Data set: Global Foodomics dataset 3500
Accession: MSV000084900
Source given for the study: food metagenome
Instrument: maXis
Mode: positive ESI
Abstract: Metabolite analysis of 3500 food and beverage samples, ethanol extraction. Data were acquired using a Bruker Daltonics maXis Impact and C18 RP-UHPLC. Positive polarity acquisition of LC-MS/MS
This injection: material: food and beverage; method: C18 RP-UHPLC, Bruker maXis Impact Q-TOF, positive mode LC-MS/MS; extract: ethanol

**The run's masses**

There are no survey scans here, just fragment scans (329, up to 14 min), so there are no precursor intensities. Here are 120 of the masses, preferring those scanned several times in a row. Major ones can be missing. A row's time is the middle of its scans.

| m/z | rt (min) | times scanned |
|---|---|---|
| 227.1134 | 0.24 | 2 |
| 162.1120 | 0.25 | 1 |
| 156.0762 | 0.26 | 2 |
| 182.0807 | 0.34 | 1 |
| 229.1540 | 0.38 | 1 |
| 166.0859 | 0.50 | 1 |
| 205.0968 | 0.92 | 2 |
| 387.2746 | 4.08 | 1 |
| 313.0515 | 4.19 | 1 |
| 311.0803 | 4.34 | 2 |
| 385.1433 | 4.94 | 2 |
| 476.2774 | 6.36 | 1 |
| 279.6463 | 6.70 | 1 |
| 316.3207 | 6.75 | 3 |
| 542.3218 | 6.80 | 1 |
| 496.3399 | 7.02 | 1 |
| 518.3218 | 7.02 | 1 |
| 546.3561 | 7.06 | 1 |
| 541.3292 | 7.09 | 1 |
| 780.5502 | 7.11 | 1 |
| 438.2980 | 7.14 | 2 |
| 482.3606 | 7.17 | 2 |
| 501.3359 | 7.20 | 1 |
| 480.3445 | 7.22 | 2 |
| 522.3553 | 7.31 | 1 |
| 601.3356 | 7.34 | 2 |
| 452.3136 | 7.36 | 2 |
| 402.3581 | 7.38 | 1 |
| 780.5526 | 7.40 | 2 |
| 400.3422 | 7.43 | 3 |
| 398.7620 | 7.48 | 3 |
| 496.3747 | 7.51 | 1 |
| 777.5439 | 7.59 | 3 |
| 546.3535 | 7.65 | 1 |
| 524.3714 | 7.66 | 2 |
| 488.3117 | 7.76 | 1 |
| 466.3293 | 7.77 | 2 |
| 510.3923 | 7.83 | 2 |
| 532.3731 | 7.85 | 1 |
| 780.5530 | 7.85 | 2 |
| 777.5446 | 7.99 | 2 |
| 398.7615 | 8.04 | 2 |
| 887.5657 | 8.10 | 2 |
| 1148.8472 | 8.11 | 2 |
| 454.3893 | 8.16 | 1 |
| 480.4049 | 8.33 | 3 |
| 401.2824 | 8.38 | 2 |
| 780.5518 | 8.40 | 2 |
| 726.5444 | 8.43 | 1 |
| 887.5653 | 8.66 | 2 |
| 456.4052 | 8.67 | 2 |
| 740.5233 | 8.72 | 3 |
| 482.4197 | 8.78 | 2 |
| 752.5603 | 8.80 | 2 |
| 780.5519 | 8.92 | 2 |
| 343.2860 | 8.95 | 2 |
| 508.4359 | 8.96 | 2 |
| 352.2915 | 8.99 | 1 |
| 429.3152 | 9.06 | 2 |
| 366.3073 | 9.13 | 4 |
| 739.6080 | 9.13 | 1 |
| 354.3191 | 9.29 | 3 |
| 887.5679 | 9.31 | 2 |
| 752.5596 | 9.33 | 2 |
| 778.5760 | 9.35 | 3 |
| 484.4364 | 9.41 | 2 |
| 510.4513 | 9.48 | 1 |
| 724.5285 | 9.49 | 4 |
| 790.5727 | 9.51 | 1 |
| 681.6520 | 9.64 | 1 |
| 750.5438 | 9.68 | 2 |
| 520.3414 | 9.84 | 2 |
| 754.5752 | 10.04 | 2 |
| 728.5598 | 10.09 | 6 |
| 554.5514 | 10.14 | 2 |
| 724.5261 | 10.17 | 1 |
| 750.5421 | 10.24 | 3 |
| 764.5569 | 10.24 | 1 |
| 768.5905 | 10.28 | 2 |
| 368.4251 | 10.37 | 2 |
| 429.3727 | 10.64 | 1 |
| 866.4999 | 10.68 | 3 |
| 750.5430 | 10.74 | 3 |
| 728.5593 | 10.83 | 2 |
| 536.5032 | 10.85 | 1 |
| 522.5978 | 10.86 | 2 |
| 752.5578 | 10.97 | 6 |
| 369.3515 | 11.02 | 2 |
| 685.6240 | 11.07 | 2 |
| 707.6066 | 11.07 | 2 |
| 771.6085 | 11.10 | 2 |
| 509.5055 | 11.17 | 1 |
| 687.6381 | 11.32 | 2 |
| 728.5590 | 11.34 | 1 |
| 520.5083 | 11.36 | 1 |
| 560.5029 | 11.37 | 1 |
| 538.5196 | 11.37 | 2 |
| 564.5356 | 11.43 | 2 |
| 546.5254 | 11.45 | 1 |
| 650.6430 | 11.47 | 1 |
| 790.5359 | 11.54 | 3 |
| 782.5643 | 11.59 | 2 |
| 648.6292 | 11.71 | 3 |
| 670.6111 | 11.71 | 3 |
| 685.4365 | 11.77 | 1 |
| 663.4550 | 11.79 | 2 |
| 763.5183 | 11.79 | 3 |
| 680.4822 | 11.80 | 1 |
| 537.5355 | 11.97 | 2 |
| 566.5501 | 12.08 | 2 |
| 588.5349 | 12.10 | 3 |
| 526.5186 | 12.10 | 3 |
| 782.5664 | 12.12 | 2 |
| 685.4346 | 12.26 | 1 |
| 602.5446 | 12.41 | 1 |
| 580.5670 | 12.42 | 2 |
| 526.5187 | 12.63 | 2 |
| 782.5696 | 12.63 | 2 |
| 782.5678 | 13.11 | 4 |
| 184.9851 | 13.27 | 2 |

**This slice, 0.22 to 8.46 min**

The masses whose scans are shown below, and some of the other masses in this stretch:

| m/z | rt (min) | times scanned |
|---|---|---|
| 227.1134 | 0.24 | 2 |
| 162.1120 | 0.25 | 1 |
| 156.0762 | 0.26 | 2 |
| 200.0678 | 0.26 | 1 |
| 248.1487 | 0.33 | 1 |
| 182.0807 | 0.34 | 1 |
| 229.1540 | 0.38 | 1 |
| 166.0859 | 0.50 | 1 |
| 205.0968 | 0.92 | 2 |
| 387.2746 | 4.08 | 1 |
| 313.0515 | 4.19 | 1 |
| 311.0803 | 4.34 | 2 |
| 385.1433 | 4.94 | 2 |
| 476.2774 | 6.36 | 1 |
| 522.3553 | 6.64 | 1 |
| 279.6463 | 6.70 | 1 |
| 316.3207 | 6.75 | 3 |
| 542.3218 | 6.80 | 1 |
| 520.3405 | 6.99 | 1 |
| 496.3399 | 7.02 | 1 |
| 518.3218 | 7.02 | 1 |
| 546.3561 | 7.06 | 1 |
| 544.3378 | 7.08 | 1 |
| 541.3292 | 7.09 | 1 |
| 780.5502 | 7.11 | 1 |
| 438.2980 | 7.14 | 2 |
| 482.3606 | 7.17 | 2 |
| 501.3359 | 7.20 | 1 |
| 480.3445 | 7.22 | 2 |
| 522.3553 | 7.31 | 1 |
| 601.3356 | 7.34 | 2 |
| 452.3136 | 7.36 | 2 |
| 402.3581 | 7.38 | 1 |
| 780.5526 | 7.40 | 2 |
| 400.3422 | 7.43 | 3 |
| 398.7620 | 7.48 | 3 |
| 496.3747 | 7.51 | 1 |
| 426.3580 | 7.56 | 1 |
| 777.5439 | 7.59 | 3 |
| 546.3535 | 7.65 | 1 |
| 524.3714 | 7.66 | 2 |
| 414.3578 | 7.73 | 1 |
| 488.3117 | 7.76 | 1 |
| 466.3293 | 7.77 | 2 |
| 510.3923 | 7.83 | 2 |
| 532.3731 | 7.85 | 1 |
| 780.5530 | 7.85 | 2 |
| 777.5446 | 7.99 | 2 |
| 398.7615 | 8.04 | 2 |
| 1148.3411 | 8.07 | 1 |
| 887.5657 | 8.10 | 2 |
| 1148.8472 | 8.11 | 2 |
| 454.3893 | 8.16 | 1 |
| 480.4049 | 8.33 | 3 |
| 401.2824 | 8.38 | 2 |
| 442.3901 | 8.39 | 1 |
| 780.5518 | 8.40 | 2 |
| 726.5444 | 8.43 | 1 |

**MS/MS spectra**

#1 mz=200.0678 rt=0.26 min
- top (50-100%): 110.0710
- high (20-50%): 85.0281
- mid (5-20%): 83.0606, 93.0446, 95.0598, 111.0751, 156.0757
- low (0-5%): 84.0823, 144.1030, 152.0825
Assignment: Best ion formula, uncertain: C7H15KNO3+. This ion alone may not settle the call.

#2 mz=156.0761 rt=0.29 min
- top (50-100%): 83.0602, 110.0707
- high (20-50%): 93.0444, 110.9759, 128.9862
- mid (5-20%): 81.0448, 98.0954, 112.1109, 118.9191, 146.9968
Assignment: The ion is C6H10N3O2+. Possibly formed in the source.
Assigned peaks:
  81.0448 C4H5N2+ loss of C2H5NO2
  83.0602 C4H7N2+ loss of C2H3NO2
  93.0444 C5H5N2+ loss of CH5NO2
  110.0707 C5H8N3+ loss of CH2O2

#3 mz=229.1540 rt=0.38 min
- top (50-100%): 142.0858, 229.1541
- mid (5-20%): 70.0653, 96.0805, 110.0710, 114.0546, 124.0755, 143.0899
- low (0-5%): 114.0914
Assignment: Tentatively Tmap, CC(C(=O)N1CCCC1C(=O)[O-])[N+](C)(C)C (C11H21N2O3, [M]+).
Candidates, with the chance of each:
  Tmap, CC(C(=O)N1CCCC1C(=O)[O-])[N+](C)(C)C as [M]+, p=68%
  C[N+](C)(C)CCC(=O)N1CCCC1C(=O)O as [M]+ (in silico), p=3%
  other, p=29%
Assigned peaks:
  70.0653 C4H8N+ loss of C7H13NO3
  96.0805 C6H10N+ loss of C5H11NO3
  114.0546 C5H8NO2+ loss of C6H13NO
  114.0914 C6H12NO+ loss of C5H9NO2
  124.0755 C7H10NO+ loss of C4H11NO2
  142.0858 C7H12NO2+ loss of C4H9NO
  229.1541 C11H21N2O3+ precursor

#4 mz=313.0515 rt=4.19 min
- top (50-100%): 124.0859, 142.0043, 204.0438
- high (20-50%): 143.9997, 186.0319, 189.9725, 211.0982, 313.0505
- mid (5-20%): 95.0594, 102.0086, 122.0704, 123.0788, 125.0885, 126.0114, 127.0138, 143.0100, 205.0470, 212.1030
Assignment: Tentatively Cc1cc(C)nc(NS(=O)(=O)c2ccc(N)c(Cl)c2)n1 (C12H13ClN4O2S, [M+H]+).
Candidates for C12H13ClN4O2S [M+H]+, with the chance of each:
  Cc1cc(C)nc(NS(=O)(=O)c2ccc(N)c(Cl)c2)n1, p=65%
  Cc1cc(C)nc(NS(=O)(=O)c2ccc(N)cc2Cl)n1, p=5%
  other, p=30%
Assigned peaks:
  95.0594 C5H7N2+
  122.0704 C6H8N3+ loss of C6H6ClNO2S
  123.0788 C6H9N3+•
  124.0859 C6H10N3+ loss of C6H4ClNO2S
  126.0114 C4H4N3S+ loss of C8H10ClNO2
  142.0043 C6H5ClNO+ loss of C6H9N3OS
  189.9725 C6H5ClNO2S+ loss of C6H9N3
  204.0438 C11H9ClN2+•
  211.0982 C12H11N4+
  313.0505 C12H14ClN4O2S+ precursor

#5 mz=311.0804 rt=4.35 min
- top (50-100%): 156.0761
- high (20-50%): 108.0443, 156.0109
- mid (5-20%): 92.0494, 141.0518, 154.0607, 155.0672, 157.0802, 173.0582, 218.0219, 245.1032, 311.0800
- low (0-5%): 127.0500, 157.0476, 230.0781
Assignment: [M+H]+ of C12H14N4O4S, probably Sulfadimethoxine, COc1cc(NS(=O)(=O)c2ccc(N)cc2)nc(OC)n1.
Candidates for C12H14N4O4S [M+H]+, with the chance of each:
  Sulfadimethoxine, COc1cc(NS(=O)(=O)c2ccc(N)cc2)nc(OC)n1, p=79%
  sulphamoprine, COc1cc(OC)nc(NS(=O)(=O)c2ccc(N)cc2)n1, p=9%
  Sulfadoxine, COc1ncnc(NS(=O)(=O)c2ccc(N)cc2)c1OC, p=5%
  other, p=7%
Assigned peaks:
  92.0494 C6H6N+ (piece *c1ccc(N)cc1)
  108.0443 C6H6NO+
  154.0607 C6H8N3O2+ (piece *Nc1cc(OC)nc(OC)n1)
  156.0109 C6H6NO2S+ (piece *S(=O)(=O)c1ccc(N)cc1)
  156.0761 C6H10N3O2+ (piece *Nc1cc(OC)nc(OC)n1)
  218.0219 C6H8N3O4S+ (piece *S(=O)(=O)Nc1cc(OC)nc(OC)n1)
  245.1032 C12H13N4O2+ loss of H2O2S
  311.0800 C12H15N4O4S+ precursor

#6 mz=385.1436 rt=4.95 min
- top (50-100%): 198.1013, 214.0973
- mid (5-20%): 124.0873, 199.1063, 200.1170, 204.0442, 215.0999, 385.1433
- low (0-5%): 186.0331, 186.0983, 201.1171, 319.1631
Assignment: Likely formula C18H20N6O2S ([M+H]+, ion C18H21N6O2S+).

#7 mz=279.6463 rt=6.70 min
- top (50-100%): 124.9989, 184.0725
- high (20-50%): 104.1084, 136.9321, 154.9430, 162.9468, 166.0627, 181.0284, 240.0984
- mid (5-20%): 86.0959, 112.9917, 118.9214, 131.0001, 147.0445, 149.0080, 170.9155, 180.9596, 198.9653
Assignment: Reads as inorganic or metal-containing ion. A better scan would help confirm this.

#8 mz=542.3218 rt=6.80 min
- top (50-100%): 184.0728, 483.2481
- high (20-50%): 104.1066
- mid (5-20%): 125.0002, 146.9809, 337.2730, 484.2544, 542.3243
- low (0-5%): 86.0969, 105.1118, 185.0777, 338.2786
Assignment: Best ion formula, uncertain: C26H50NNaO7P+.
Assigned peaks:
  86.0969 C5H12N+
  104.1066 C5H14NO+
  146.9809 C2H5NaO4P+
  337.2730 C21H37O3+
  483.2481 C23H41NaO7P+ loss of C3H9N
  542.3243 C26H50NNaO7P+ precursor

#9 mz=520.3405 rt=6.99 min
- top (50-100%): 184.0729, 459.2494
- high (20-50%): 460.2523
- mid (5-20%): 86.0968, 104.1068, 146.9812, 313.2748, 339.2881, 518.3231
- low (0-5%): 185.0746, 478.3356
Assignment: Tentatively the lipid LPC 18:2 (C26H50NO7P, [M+H]+).

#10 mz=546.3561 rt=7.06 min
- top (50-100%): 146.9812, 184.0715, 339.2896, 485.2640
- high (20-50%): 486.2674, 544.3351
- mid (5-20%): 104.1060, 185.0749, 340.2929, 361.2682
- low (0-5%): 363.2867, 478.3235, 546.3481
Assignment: The ion is C28H53NO7P+. A better scan would help confirm this.

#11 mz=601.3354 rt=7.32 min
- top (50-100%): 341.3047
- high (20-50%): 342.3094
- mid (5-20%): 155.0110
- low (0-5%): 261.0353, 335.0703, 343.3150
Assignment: Probably LPI 18:0, C27H53O12P, as [M+H]+.
Assigned peaks:
  155.0110 C3H8O5P+
  341.3047 C21H41O3+

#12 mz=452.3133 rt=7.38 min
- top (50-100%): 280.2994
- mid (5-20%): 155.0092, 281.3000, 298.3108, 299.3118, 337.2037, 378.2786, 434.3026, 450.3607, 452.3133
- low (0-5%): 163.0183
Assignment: Tentatively the lipid LPE O-17:1 (C22H46NO6P, [M+H]+).
Assigned peaks:
  155.0092 C3H8O5P+
  280.2994 C19H38N+ loss of C3H9O6P
  298.3108 C19H40NO+ loss of C3H7O5P
  434.3026 C22H45NO5P+ loss of H2O
  452.3133 C22H47NO6P+ precursor

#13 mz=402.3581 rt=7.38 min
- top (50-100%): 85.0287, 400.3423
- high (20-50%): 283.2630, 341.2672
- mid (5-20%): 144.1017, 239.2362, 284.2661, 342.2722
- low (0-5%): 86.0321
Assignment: The ion is C23H48NO4+. A better scan would help confirm this.
Assigned peaks:
  85.0287 C4H5O2+
  144.1017 C7H14NO2+
  239.2362 C16H31O+ loss of C7H17NO3
  283.2630 C18H35O2+ loss of C5H13NO2

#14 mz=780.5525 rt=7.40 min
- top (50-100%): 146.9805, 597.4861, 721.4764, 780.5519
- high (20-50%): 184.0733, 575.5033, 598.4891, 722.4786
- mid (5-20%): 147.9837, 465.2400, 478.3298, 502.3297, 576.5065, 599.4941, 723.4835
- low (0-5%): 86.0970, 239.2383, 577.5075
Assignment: Likely formula C42H80NO8P ([M+Na]+, ion C42H80NNaO8P+). Likely class: Glycerophospholipids.
Assigned peaks:
  86.0970 C5H12N+
  146.9805 C2H5NaO4P+
  478.3298 C24H49NO6P+
  502.3297 C26H49NO6P+
  575.5033 C37H67O4+
  721.4764 C39H71NaO8P+ loss of C3H9N

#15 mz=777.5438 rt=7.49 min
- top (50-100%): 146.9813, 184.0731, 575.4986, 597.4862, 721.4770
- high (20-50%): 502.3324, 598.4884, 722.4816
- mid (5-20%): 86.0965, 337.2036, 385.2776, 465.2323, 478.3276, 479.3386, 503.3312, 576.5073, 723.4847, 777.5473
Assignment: Losses from the precursor: C4H8 to 721.4770. Low-mass fragments fit 86.0965 C5H12N+.

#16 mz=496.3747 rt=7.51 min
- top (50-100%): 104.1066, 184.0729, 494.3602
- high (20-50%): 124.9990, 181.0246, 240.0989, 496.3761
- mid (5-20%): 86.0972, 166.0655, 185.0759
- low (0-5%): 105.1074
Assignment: Probably LPC O-17:0, C25H54NO6P, as [M+H]+.
Assigned peaks:
  86.0972 C5H12N+
  104.1066 C5H14NO+
  124.9990 C2H6O4P+
  240.0989 C8H19NO5P+
  496.3761 C25H55NO6P+ precursor

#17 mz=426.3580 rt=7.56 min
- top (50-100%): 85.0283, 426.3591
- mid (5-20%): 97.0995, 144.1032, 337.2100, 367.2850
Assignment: The ion is C25H48NO4+.
Assigned peaks:
  85.0283 C4H5O2+
  367.2850 C22H39O4+ loss of C3H9N
  426.3591 C25H48NO4+ precursor

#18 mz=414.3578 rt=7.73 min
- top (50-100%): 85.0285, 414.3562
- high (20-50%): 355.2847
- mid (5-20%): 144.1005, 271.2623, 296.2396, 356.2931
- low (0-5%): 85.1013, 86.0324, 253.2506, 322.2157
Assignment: Lipid: CAR 17:0 (C24H47NO4, [M+H]+).
Assigned peaks:
  85.0285 C4H5O2+
  85.1013 C6H13+
  271.2623 C17H35O2+ loss of C7H13NO2
  355.2847 C21H39O4+ loss of C3H9N
  414.3562 C24H48NO4+ precursor

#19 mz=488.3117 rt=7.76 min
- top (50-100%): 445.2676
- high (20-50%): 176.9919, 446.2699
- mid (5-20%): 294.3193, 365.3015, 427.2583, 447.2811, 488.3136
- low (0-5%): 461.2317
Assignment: Tentatively the lipid LPE O-18:1 (C23H48NO6P, [M+Na]+).
Assigned peaks:
  176.9919 C3H7NaO5P+
  365.3015 C21H42NaO3+ loss of C2H6NO3P
  427.2583 C21H41NaO5P+ loss of C2H7NO
  445.2676 C21H43NaO6P+ loss of C2H5N
  488.3136 C23H48NNaO6P+ precursor

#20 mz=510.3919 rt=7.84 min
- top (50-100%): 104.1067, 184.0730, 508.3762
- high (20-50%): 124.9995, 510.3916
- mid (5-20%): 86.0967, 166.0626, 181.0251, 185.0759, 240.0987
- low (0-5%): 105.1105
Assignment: Likely formula C26H56NO6P ([M+H]+, ion C26H57NO6P+).
Assigned peaks:
  86.0967 C5H12N+
  104.1067 C5H14NO+
  124.9995 C2H6O4P+
  166.0626 C5H13NO3P+
  181.0251 C5H10O5P+
  240.0987 C8H19NO5P+
  510.3916 C26H57NO6P+ precursor

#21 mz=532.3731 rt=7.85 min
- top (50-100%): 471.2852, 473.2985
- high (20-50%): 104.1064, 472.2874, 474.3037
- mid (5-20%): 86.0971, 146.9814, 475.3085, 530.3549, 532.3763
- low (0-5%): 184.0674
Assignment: Appears at about the same time as scan 20, and the two masses fit one molecule, C26H56NO6P, as [M+H]+ there and [M+Na]+ here. Tentatively the lipid LPC O-18:0 (C26H56NO6P, [M+Na]+).

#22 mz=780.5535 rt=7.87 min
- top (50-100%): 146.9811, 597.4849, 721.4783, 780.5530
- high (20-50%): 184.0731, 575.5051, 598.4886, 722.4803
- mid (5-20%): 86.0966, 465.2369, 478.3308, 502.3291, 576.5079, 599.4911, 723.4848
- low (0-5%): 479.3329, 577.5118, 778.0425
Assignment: Likely formula C42H80NO8P ([M+Na]+, ion C42H80NNaO8P+). Likely class: Glycerophospholipids.
Assigned peaks:
  86.0966 C5H12N+
  146.9811 C2H5NaO4P+
  465.2369 C23H39NaO6P+
  478.3308 C24H49NO6P+
  502.3291 C26H49NO6P+
  721.4783 C39H71NaO8P+ loss of C3H9N
  780.5530 C42H80NNaO8P+ precursor

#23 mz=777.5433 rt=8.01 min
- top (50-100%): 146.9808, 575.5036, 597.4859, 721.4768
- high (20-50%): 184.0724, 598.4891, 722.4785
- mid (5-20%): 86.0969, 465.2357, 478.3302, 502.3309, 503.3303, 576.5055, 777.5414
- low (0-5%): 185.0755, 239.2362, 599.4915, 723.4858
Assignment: Losses from the precursor: C4H8 to 721.4768. Low-mass fragments fit 86.0969 C5H12N+.

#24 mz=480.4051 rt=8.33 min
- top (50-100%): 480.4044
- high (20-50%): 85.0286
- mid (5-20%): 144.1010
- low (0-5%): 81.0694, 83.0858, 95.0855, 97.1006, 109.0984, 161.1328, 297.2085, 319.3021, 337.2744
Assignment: The ion is C29H54NO4+.
Assigned peaks:
  81.0694 C6H9+
  83.0858 C6H11+
  85.0286 C4H5O2+
  95.0855 C7H11+
  97.1006 C7H13+
  144.1010 C7H14NO2+
  161.1328 C12H17+
  337.2744 C21H37O3+ loss of C8H17NO
  480.4044 C29H54NO4+ precursor

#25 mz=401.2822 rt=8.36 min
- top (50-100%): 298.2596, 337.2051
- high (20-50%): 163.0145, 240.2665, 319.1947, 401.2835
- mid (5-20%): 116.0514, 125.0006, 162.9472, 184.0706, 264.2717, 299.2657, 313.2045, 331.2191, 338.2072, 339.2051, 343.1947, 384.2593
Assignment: Likely formula C21H40N2O3S ([M+H]+, ion C21H41N2O3S+). Likely class: Carboxylic acids and derivatives. A better scan would help confirm this.
Candidates for C21H40N2O3S [M+H]+, with the chance of each:
  CCCCCCCCCCCCCCCC1NC(C(=O)NCC(=O)O)CS1 (in silico), p=15%
  other, p=85%
Assigned peaks:
  319.1947 C19H29NOS+•
  331.2191 C20H31N2S+
  337.2051 C19H31NO2S+•
  401.2835 C21H41N2O3S+ precursor

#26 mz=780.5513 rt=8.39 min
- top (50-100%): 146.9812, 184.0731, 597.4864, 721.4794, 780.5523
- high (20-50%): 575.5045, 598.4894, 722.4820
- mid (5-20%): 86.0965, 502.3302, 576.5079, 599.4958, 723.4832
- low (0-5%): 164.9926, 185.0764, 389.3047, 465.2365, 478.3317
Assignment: Likely formula C42H80NO8P ([M+Na]+, ion C42H80NNaO8P+). Likely class: Glycerophospholipids.
Assigned peaks:
  86.0965 C5H12N+
  146.9812 C2H5NaO4P+
  389.3047 C25H41O3+
  465.2365 C23H39NaO6P+
  502.3302 C26H49NO6P+
  721.4794 C39H71NaO8P+ loss of C3H9N

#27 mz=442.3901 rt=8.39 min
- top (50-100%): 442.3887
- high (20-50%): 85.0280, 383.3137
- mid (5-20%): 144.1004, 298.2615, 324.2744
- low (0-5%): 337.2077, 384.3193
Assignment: Fragments are those of a acylcarnitine. Mass fits CAR 19:0, C26H51NO4, as [M+H]+.
Assigned peaks:
  85.0280 C4H5O2+
  383.3137 C23H43O4+ loss of C3H9N
  442.3887 C26H52NO4+ precursor

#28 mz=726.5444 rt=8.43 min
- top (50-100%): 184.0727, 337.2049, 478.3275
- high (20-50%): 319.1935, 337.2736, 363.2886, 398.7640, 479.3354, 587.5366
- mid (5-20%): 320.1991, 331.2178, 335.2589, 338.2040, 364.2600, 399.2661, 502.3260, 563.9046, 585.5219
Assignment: Best ion formula, uncertain: C41H77NO7P+. Likely class: Glycerophospholipids. A better scan would help confirm this.
Assigned peaks:
  319.1935 C22H25NO+•
  335.2589 C21H35O3+
  337.2736 C21H37O3+
  363.2886 C23H39O3+
  364.2600 C18H39NO4P+
  478.3275 C24H49NO6P+
  502.3260 C26H49NO6P+
  585.5219 C39H69O3+ loss of C2H8NO4P
  587.5366 C39H71O3+ loss of C2H6NO4P

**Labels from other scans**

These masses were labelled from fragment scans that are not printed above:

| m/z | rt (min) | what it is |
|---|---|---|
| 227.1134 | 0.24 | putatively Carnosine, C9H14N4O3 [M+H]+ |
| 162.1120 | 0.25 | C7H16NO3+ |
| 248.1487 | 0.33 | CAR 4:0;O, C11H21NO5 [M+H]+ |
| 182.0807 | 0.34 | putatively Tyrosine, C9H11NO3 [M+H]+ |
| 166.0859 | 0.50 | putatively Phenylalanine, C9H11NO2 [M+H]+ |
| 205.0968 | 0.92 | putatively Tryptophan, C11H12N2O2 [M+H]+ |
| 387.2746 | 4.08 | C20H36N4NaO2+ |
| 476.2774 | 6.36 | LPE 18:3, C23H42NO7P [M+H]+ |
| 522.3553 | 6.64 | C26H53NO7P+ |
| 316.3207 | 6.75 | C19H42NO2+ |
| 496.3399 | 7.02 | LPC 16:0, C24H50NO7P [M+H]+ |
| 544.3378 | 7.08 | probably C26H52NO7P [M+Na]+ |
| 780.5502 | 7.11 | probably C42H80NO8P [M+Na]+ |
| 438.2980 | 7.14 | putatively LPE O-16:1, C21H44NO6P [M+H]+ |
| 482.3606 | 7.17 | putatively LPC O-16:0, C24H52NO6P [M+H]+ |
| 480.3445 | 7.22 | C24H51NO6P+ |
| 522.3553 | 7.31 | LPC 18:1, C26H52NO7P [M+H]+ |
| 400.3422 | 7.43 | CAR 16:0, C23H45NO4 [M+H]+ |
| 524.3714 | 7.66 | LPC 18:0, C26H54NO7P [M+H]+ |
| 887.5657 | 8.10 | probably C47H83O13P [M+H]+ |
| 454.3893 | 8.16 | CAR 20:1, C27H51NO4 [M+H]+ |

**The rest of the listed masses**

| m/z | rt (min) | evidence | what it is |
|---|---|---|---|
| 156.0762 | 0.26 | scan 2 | C6H10N3O2+ |
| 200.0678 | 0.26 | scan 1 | tentatively C7H15KNO3+ |
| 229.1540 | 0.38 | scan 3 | tentatively Tmap, C11H21N2O3 [M]+ |
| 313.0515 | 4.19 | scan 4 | tentatively Cc1cc(C)nc(NS(=O)(=O)c2ccc(N)c(Cl)c2)n1, C12H13ClN4O2S [M+H]+, often an added standard |
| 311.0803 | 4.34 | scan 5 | likely Sulfadimethoxine, C12H14N4O4S [M+H]+, often an added standard |
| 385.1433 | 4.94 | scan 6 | probably C18H20N6O2S [M+H]+ |
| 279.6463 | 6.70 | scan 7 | probably an inorganic or metal-containing ion |
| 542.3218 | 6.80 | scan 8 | tentatively C26H50NNaO7P+ |
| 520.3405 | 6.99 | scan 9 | tentatively LPC 18:2, C26H50NO7P [M+H]+ |
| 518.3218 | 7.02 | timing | probably [M+Na]+ of the molecule that gives 496.3399 (LPC 16:0) |
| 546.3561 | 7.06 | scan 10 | probably C28H53NO7P+ |
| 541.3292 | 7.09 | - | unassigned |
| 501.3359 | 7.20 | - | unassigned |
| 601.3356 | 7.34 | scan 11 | likely LPI 18:0, C27H53O12P [M+H]+ |
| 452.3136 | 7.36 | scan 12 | tentatively LPE O-17:1, C22H46NO6P [M+H]+ |
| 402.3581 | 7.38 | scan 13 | probably C23H48NO4+ |
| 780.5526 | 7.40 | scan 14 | probably C42H80NO8P [M+Na]+ |
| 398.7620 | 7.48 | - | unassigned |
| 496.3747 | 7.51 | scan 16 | likely LPC O-17:0, C25H54NO6P [M+H]+ |
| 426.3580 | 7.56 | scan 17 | C25H48NO4+ |
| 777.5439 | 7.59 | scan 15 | unassigned |
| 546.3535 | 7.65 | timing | probably [M+Na]+ of the molecule that gives 524.3714 (LPC 18:0) |
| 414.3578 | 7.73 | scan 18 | CAR 17:0, C24H47NO4 [M+H]+ |
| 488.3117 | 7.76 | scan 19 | tentatively LPE O-18:1, C23H48NO6P [M+Na]+ |
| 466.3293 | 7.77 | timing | probably [M+H]+ of the molecule that gives 488.3117 (tentatively LPE O-18:1) |
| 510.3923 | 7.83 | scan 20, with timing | probably [M+H]+ of the molecule that gives 532.3731 (tentatively LPC O-18:0) |
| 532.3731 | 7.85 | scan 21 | tentatively LPC O-18:0, C26H56NO6P [M+Na]+ |
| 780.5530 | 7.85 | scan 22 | probably C42H80NO8P [M+Na]+ |
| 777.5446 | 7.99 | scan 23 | unassigned |
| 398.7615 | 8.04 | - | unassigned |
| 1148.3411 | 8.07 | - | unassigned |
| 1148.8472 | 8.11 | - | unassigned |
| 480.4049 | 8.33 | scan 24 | C29H54NO4+ |
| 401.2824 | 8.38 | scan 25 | probably C21H40N2O3S [M+H]+ |
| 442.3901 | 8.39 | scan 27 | CAR 19:0, C26H51NO4 [M+H]+ |
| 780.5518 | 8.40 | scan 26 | probably C42H80NO8P [M+Na]+ |
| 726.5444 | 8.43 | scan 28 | tentatively C41H77NO7P+ |

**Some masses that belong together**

- At 7.02 min, 2 masses probably come from one molecule, LPC 16:0 (C24H50NO7P): 496.3399 [M+H]+ and 518.3218 [M+Na]+.
- At 7.66 min, 2 masses probably come from one molecule, LPC 18:0 (C26H54NO7P): 524.3714 [M+H]+ and 546.3535 [M+Na]+.
- At 7.76 min, 2 masses probably come from one molecule, tentatively LPE O-18:1 (C23H48NO6P): 488.3117 [M+Na]+ and 466.3293 [M+H]+.
- At 7.85 min, 2 masses probably come from one molecule, tentatively LPC O-18:0 (C26H56NO6P): 532.3731 [M+Na]+ and 510.3923 [M+H]+.